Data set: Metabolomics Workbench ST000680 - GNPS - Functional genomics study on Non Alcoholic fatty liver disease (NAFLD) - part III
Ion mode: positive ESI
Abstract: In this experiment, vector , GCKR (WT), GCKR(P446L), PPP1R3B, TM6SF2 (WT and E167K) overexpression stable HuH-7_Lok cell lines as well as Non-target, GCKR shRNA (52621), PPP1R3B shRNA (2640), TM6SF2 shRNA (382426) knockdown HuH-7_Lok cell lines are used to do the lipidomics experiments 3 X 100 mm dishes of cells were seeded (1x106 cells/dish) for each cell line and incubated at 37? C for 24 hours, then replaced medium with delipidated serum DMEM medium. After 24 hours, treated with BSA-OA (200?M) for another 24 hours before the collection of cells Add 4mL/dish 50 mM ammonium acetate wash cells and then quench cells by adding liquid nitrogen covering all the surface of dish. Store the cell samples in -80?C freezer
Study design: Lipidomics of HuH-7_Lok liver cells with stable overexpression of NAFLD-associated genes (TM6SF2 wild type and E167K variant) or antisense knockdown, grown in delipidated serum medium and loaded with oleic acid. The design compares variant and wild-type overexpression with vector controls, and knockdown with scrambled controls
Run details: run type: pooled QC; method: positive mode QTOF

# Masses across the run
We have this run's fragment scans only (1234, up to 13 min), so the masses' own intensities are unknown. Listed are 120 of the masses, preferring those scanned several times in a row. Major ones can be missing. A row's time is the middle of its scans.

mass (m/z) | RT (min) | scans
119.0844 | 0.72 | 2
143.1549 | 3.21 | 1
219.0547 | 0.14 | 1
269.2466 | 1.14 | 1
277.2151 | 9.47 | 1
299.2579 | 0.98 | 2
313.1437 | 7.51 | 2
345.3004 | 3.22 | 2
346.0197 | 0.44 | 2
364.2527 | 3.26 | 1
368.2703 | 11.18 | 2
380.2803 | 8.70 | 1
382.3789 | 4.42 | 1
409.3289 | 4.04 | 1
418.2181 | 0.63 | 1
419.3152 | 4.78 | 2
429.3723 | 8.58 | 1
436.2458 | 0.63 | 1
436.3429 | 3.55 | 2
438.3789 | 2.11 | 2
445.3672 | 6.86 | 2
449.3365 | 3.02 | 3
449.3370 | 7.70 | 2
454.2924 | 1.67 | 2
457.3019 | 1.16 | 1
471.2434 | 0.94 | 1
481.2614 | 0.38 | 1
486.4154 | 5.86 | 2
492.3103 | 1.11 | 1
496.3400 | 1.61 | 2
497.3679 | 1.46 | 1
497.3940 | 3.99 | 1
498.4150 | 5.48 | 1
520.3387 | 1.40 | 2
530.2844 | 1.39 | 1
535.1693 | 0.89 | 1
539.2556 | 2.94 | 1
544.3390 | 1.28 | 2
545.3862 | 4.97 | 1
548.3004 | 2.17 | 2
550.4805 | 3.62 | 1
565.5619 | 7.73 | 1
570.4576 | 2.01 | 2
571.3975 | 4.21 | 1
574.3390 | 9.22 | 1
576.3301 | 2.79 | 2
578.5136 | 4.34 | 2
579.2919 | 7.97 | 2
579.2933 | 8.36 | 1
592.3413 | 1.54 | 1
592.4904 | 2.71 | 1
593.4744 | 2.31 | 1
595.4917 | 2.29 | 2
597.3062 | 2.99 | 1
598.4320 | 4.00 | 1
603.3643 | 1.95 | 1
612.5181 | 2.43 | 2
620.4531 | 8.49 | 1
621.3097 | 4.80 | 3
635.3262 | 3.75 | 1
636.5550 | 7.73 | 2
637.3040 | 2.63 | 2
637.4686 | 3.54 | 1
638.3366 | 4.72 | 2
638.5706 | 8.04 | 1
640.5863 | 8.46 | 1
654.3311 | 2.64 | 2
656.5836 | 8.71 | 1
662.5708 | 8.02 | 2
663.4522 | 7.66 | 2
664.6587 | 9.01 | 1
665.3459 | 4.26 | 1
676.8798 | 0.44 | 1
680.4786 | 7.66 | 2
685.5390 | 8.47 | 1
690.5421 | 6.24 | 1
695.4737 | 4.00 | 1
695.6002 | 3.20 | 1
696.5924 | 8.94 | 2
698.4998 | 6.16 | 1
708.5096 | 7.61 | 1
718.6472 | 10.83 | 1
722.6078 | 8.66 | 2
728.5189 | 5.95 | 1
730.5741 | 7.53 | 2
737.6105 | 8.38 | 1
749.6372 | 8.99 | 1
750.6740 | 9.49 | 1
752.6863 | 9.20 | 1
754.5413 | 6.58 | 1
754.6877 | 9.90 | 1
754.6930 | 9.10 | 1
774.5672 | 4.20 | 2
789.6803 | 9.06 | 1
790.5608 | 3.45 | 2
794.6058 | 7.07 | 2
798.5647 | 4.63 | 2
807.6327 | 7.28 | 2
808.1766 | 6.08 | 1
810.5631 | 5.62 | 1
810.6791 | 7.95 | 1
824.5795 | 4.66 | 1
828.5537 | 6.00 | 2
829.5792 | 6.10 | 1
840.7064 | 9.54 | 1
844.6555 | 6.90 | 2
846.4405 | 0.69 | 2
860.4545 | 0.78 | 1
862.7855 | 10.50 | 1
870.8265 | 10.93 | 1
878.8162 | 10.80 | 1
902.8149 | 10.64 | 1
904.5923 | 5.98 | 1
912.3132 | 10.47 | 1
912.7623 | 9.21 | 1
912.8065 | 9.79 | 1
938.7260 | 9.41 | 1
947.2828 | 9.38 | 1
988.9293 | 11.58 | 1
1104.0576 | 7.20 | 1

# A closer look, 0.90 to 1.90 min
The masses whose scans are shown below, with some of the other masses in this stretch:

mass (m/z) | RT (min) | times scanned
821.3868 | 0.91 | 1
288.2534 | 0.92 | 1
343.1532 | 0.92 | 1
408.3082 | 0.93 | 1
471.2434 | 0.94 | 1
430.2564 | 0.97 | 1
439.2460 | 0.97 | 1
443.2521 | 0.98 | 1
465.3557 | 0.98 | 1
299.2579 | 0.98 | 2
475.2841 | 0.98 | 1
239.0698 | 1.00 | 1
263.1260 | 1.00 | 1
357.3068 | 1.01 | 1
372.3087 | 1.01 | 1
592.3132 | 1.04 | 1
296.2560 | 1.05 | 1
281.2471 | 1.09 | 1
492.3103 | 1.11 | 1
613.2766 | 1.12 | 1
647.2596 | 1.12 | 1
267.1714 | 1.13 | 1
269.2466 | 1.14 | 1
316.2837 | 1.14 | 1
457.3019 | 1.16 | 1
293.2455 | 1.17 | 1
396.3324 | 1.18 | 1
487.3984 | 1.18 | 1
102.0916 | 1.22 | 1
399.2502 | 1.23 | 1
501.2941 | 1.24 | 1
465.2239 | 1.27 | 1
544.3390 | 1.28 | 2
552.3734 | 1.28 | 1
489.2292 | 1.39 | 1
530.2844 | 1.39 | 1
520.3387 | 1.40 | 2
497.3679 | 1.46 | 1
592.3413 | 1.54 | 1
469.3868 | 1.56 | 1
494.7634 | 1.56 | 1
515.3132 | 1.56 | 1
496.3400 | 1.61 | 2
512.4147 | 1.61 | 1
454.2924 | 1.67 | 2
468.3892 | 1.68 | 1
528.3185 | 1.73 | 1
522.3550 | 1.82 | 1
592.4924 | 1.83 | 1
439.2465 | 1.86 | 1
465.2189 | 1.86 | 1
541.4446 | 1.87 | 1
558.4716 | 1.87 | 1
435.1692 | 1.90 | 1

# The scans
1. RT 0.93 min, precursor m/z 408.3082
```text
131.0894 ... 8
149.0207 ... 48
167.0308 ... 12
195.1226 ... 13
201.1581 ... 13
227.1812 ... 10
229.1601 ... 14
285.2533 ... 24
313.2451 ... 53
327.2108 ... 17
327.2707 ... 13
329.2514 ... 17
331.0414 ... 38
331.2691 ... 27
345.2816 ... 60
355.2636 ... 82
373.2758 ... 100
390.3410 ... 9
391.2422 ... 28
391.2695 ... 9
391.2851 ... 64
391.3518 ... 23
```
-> Formula: undetermined. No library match.

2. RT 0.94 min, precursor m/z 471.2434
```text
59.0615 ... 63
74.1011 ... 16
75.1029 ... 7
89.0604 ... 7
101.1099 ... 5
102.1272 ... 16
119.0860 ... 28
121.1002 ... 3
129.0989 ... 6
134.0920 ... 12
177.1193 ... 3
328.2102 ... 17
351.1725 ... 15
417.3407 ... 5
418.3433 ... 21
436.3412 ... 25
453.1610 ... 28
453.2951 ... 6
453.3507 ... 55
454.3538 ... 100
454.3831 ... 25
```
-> Fragments with one fitting formula: 119.0860 C9H11+, 102.1272 C6H16N+, 89.0604 C4H9O2+. Formula: undetermined. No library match.

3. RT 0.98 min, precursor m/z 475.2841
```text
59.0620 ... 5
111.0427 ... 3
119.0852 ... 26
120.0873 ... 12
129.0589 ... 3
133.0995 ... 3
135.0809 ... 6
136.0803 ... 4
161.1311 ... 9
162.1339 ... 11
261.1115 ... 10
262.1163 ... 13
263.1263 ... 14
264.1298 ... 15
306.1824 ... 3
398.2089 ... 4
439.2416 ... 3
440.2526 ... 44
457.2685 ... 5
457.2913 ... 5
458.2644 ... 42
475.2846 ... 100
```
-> Fragments with one fitting formula: 135.0809 C9H11O+, 119.0852 C9H11+. Formula: undetermined. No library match.

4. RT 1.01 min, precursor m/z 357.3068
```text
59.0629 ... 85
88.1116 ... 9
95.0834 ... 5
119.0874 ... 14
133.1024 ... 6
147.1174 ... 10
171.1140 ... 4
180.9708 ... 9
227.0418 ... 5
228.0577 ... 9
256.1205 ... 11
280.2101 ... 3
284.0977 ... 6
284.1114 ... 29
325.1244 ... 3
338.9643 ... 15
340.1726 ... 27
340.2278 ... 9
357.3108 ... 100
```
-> Fragments with one fitting formula: 147.1174 C11H15+, 88.1116 C5H14N+. Formula: undetermined. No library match.

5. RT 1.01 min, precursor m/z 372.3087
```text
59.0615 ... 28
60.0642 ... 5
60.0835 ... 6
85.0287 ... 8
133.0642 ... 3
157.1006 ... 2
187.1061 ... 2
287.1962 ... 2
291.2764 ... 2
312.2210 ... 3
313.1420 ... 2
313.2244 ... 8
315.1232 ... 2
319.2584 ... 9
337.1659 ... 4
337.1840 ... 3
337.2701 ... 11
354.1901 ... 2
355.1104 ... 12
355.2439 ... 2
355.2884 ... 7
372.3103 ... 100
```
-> Mass differences fit H2O + NH3 to 337.2701. Fragments with one fitting formula: 157.1006 C12H13+, 85.0287 C4H5O2+. Formula: undetermined. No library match.

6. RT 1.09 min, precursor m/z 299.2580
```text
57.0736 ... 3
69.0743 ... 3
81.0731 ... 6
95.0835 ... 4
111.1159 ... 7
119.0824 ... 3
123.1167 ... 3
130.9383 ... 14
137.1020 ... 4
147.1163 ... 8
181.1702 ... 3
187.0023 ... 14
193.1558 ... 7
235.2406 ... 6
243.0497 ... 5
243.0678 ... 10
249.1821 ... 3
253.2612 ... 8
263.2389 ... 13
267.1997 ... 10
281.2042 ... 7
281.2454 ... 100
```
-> The ion is C18H35O3+. This scan alone may not settle the call.

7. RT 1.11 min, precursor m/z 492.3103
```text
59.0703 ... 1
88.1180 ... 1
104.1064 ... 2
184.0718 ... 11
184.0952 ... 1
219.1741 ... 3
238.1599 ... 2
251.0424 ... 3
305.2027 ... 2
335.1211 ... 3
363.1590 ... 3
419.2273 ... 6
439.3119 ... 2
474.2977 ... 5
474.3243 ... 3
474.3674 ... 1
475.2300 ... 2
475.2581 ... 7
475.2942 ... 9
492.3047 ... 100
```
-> Peaks explained: 474.2977 C24H45NO6P+, 219.1741 C15H23O+, 104.1064 C5H14NO+. [M+H]+ of LPC 16:2, C24H46NO7P (rule-based lipid annotation). Double-bond position and branching are not determined.

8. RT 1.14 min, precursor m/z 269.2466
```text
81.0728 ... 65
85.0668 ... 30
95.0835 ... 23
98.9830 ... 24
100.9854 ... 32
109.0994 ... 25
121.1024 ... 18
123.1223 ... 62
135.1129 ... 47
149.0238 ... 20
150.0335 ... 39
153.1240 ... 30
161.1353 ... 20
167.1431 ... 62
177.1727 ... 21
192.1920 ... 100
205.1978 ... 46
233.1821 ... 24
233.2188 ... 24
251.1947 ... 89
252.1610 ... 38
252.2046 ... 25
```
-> Fragments with one fitting formula: 167.1431 C11H19O+. Formula: undetermined. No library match.

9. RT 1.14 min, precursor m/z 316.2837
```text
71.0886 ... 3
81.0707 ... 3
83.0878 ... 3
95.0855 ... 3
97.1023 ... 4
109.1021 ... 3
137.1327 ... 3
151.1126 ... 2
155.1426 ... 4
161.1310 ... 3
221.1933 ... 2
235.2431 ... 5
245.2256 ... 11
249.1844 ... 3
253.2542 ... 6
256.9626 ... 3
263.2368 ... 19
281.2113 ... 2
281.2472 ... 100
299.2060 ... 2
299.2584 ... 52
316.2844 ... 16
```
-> C18H38NO3+; most likely C18H34O3 as [M+NH4]+. No structure assigned. Likely class: Fatty Acyls.
Chance of each structure for C18H34O3 [M+NH4]+:
10-Oxooctadecanoic acid, CCCCCCCCC(=O)CCCCCCCCC(=O)O (0.19)
FA 18:1+1O, CCCCCCCCC1OC1CCCCCCCC(=O)O (0.13)
9-Oxooctadecanoic acid, CCCCCCCCCC(=O)CCCCCCCC(=O)O (0.10)
8-oxo-octadecanoic acid, CCCCCCCCCCC(=O)CCCCCCC(=O)O (0.03)
12-Oxooctadecanoic acid, CCCCCCC(=O)CCCCCCCCCCC(=O)O (0.03)
none of these (0.52)

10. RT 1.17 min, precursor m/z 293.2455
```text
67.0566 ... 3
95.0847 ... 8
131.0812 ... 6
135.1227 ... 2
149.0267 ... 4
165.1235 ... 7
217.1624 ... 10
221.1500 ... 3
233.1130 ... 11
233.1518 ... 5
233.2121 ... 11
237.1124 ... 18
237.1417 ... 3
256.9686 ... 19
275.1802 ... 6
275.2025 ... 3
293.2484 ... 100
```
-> Tentative composition C19H33O2+. This spectrum alone may not be enough to confirm it.

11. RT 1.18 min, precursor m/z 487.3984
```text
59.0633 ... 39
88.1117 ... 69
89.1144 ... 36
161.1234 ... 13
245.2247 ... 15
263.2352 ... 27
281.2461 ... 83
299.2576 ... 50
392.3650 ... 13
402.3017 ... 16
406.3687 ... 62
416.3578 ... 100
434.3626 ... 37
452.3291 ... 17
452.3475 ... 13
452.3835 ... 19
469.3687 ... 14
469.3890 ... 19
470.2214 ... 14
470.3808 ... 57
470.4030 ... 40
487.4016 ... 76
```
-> Mass differences fit H2O to 469.3890. Fragments with one fitting formula: 88.1117 C5H14N+. Formula: undetermined. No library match.

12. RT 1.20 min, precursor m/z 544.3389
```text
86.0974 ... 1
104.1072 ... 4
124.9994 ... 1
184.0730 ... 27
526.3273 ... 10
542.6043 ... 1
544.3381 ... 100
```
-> Fragments: 526.3273 C28H49NO6P+, 184.0730 C5H15NO4P+, 124.9994 C2H6O4P+, 104.1072 C5H14NO+. [M+H]+ of LPC 20:4, C28H50NO7P (rule-based lipid annotation). The chain is known only by its carbons and double bonds.

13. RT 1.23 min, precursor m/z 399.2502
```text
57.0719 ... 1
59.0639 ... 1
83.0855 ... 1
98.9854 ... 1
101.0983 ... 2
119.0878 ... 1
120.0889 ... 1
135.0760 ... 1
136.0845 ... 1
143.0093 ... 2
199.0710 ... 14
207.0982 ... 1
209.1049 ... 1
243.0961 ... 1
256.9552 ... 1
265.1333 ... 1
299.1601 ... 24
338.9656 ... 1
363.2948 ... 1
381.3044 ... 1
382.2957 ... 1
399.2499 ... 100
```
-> Fragments: 299.1601 C12H28O6P+, 143.0093 C2H8O5P+. [M+H]+ of Tri(butoxyethyl)phosphate (C18H39O7P); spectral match. C(COP(=O)(OCCOCCCC)OCCOCCCC)OCCCC Could also be CCCCOC(C)OP(=O)(OC(C)OCCCC)OC(C)OCCCC. (Organic phosphoric acids and derivatives)

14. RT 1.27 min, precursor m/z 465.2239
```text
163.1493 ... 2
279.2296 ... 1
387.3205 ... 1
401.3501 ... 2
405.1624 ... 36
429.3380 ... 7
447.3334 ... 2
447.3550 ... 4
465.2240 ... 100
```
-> Tentative composition C26H34NaO6+. This ion alone may not settle the call.

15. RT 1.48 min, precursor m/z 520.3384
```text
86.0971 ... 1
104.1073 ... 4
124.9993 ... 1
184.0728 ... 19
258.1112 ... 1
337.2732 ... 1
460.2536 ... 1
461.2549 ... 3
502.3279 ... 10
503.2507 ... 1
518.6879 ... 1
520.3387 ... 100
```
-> Fragments: 502.3279 C26H49NO6P+, 184.0728 C5H15NO4P+. lysophosphatidylcholine; LPC 18:2; C26H50NO7P; [M+H]+.

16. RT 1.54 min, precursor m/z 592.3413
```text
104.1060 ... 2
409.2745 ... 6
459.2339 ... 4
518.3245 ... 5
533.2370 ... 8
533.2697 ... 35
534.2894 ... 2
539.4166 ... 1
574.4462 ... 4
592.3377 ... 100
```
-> Mass differences fit C3H9N to 533.2697. Fragments with one fitting formula: 104.1060 C5H14NO+. Formula candidates: C31H50N3O6S+ 0.09. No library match.

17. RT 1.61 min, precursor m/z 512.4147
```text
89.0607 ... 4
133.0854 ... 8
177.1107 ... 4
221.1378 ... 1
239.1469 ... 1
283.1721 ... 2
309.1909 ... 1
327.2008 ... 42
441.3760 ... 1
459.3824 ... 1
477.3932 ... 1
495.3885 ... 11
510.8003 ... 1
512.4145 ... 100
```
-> Fragments: 495.3885 C26H55O8+, 327.2008 C14H31O8+. C26H58NO8+; most likely C26H54O8 as [M+NH4]+. No structure assigned. Likely class: Organooxygen compounds.
Chance of each structure for C26H54O8 [M+NH4]+:
Dodecylheptaglycol, CCCCCCCCCCCCOCCOCCOCCOCCOCCOCCOCCO (0.18)
CCCCCCCCCCC(C)OCCOCCOCCOCCOCCOCCOCCO (in silico) (0.07)
CCCCCCCC(CCCC)OCCOCCOCCOCCOCCOCCOCCO (0.06)
none of these (0.69)

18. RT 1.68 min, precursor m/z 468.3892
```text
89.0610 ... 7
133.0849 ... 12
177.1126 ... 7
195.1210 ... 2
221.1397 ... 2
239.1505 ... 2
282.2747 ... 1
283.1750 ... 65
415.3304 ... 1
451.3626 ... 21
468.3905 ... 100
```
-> Assigned product ions: 451.3626 C24H51O7+, 283.1750 C12H27O7+. C24H54NO7+; most likely C24H50O7 as [M+NH4]+. No structure assigned. Likely class: Organooxygen compounds.
Chance of each structure for C24H50O7 [M+NH4]+:
Hexaethylene glycol monododecyl ether, CCCCCCCCCCCCOCCOCCOCCOCCOCCOCCO (0.45)
CCCCCCCCCCC(C)OCCOCCOCCOCCOCCOCCO (in silico) (0.04)
CCCCCCCC(CCCC)OCCOCCOCCOCCOCCOCCO (0.03)
none of these (0.48)

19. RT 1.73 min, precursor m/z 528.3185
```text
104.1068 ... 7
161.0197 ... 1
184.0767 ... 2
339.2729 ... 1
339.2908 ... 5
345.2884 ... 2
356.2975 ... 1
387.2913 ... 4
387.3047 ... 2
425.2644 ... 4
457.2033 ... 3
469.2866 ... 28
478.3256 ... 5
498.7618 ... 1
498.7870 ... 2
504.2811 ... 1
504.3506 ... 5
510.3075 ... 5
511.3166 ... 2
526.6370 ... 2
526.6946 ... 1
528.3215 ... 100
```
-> Mass differences fit H2O to 510.3075. Fragments with one fitting formula: 104.1068 C5H14NO+. Possible markers: 104.1068 (choline). Formula: undetermined. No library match.

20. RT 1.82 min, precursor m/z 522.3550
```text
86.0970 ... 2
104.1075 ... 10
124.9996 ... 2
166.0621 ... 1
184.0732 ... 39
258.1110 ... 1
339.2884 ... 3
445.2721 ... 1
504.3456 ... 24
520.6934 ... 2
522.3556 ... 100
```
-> Fragments: 504.3456 C26H51NO6P+, 339.2884 C21H39O3+, 184.0732 C5H15NO4P+, 124.9996 C2H6O4P+, 104.1075 C5H14NO+, 86.0970 C5H12N+. lysophosphatidylcholine; LPC 18:1; C26H52NO7P; [M+H]+.

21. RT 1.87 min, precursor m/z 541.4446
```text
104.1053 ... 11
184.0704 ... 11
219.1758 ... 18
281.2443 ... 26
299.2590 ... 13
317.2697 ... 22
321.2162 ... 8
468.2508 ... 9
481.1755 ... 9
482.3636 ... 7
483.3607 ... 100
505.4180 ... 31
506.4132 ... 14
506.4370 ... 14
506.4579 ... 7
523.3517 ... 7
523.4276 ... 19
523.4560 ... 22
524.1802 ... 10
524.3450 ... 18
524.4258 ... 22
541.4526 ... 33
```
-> Tentative composition C32H61O6+. This ion alone may not settle the call.

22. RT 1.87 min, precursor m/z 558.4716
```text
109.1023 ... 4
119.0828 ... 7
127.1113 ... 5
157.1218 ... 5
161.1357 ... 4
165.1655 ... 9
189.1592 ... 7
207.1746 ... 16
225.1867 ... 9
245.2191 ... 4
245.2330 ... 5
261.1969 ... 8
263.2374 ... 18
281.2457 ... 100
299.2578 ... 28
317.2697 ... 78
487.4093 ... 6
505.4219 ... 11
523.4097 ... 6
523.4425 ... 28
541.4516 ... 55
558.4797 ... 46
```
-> Assigned product ions: 317.2697 C18H37O4+, 281.2457 C18H33O2+. Tentative composition C32H64NO6+.

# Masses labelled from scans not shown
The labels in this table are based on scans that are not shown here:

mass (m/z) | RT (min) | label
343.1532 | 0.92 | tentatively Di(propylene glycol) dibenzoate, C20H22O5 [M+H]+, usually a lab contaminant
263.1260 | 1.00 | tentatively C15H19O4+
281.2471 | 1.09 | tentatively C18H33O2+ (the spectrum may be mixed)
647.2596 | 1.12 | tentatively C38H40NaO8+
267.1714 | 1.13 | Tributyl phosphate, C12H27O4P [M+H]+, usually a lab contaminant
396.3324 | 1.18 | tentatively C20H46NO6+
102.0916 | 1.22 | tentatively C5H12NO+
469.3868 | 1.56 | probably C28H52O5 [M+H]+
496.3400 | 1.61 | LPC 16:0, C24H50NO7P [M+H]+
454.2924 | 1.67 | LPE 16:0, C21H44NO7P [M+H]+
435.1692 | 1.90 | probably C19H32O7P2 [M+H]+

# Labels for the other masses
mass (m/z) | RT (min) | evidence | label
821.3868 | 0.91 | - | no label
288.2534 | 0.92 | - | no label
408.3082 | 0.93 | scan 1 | no label
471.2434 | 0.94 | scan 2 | no label
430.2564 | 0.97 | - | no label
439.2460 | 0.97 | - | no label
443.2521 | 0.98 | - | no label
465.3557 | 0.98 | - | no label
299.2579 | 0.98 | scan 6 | probably C18H35O3+
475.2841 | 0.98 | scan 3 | no label
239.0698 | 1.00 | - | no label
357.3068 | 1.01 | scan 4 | no label
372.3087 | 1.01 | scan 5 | no label
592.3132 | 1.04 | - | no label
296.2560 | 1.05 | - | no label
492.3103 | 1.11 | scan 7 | LPC 16:2, C24H46NO7P [M+H]+
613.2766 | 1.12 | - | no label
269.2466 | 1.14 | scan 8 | no label
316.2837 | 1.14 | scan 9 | probably C18H34O3 [M+NH4]+
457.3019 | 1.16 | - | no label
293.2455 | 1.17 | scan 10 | tentatively C19H33O2+
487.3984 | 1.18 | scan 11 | no label
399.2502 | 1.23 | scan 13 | putatively Tri(butoxyethyl)phosphate or an isomer, C18H39O7P [M+H]+, usually a lab contaminant
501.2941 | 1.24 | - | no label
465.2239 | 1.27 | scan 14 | tentatively C26H34NaO6+
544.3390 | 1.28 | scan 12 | LPC 20:4, C28H50NO7P [M+H]+
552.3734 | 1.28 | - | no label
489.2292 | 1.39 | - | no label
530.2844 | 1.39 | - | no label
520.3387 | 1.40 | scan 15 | LPC 18:2, C26H50NO7P [M+H]+
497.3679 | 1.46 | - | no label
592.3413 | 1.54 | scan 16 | no label
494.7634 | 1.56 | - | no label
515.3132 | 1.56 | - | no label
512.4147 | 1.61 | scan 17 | probably C26H54O8 [M+NH4]+, in a PEG-type series, so probably a contaminant
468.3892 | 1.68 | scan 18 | probably C24H50O7 [M+NH4]+, in a PEG-type series, so probably a contaminant
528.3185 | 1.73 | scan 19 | no label
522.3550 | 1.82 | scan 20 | LPC 18:1, C26H52NO7P [M+H]+
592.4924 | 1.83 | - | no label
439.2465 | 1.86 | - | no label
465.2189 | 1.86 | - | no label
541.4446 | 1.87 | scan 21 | tentatively C32H61O6+
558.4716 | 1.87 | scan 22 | tentatively C32H64NO6+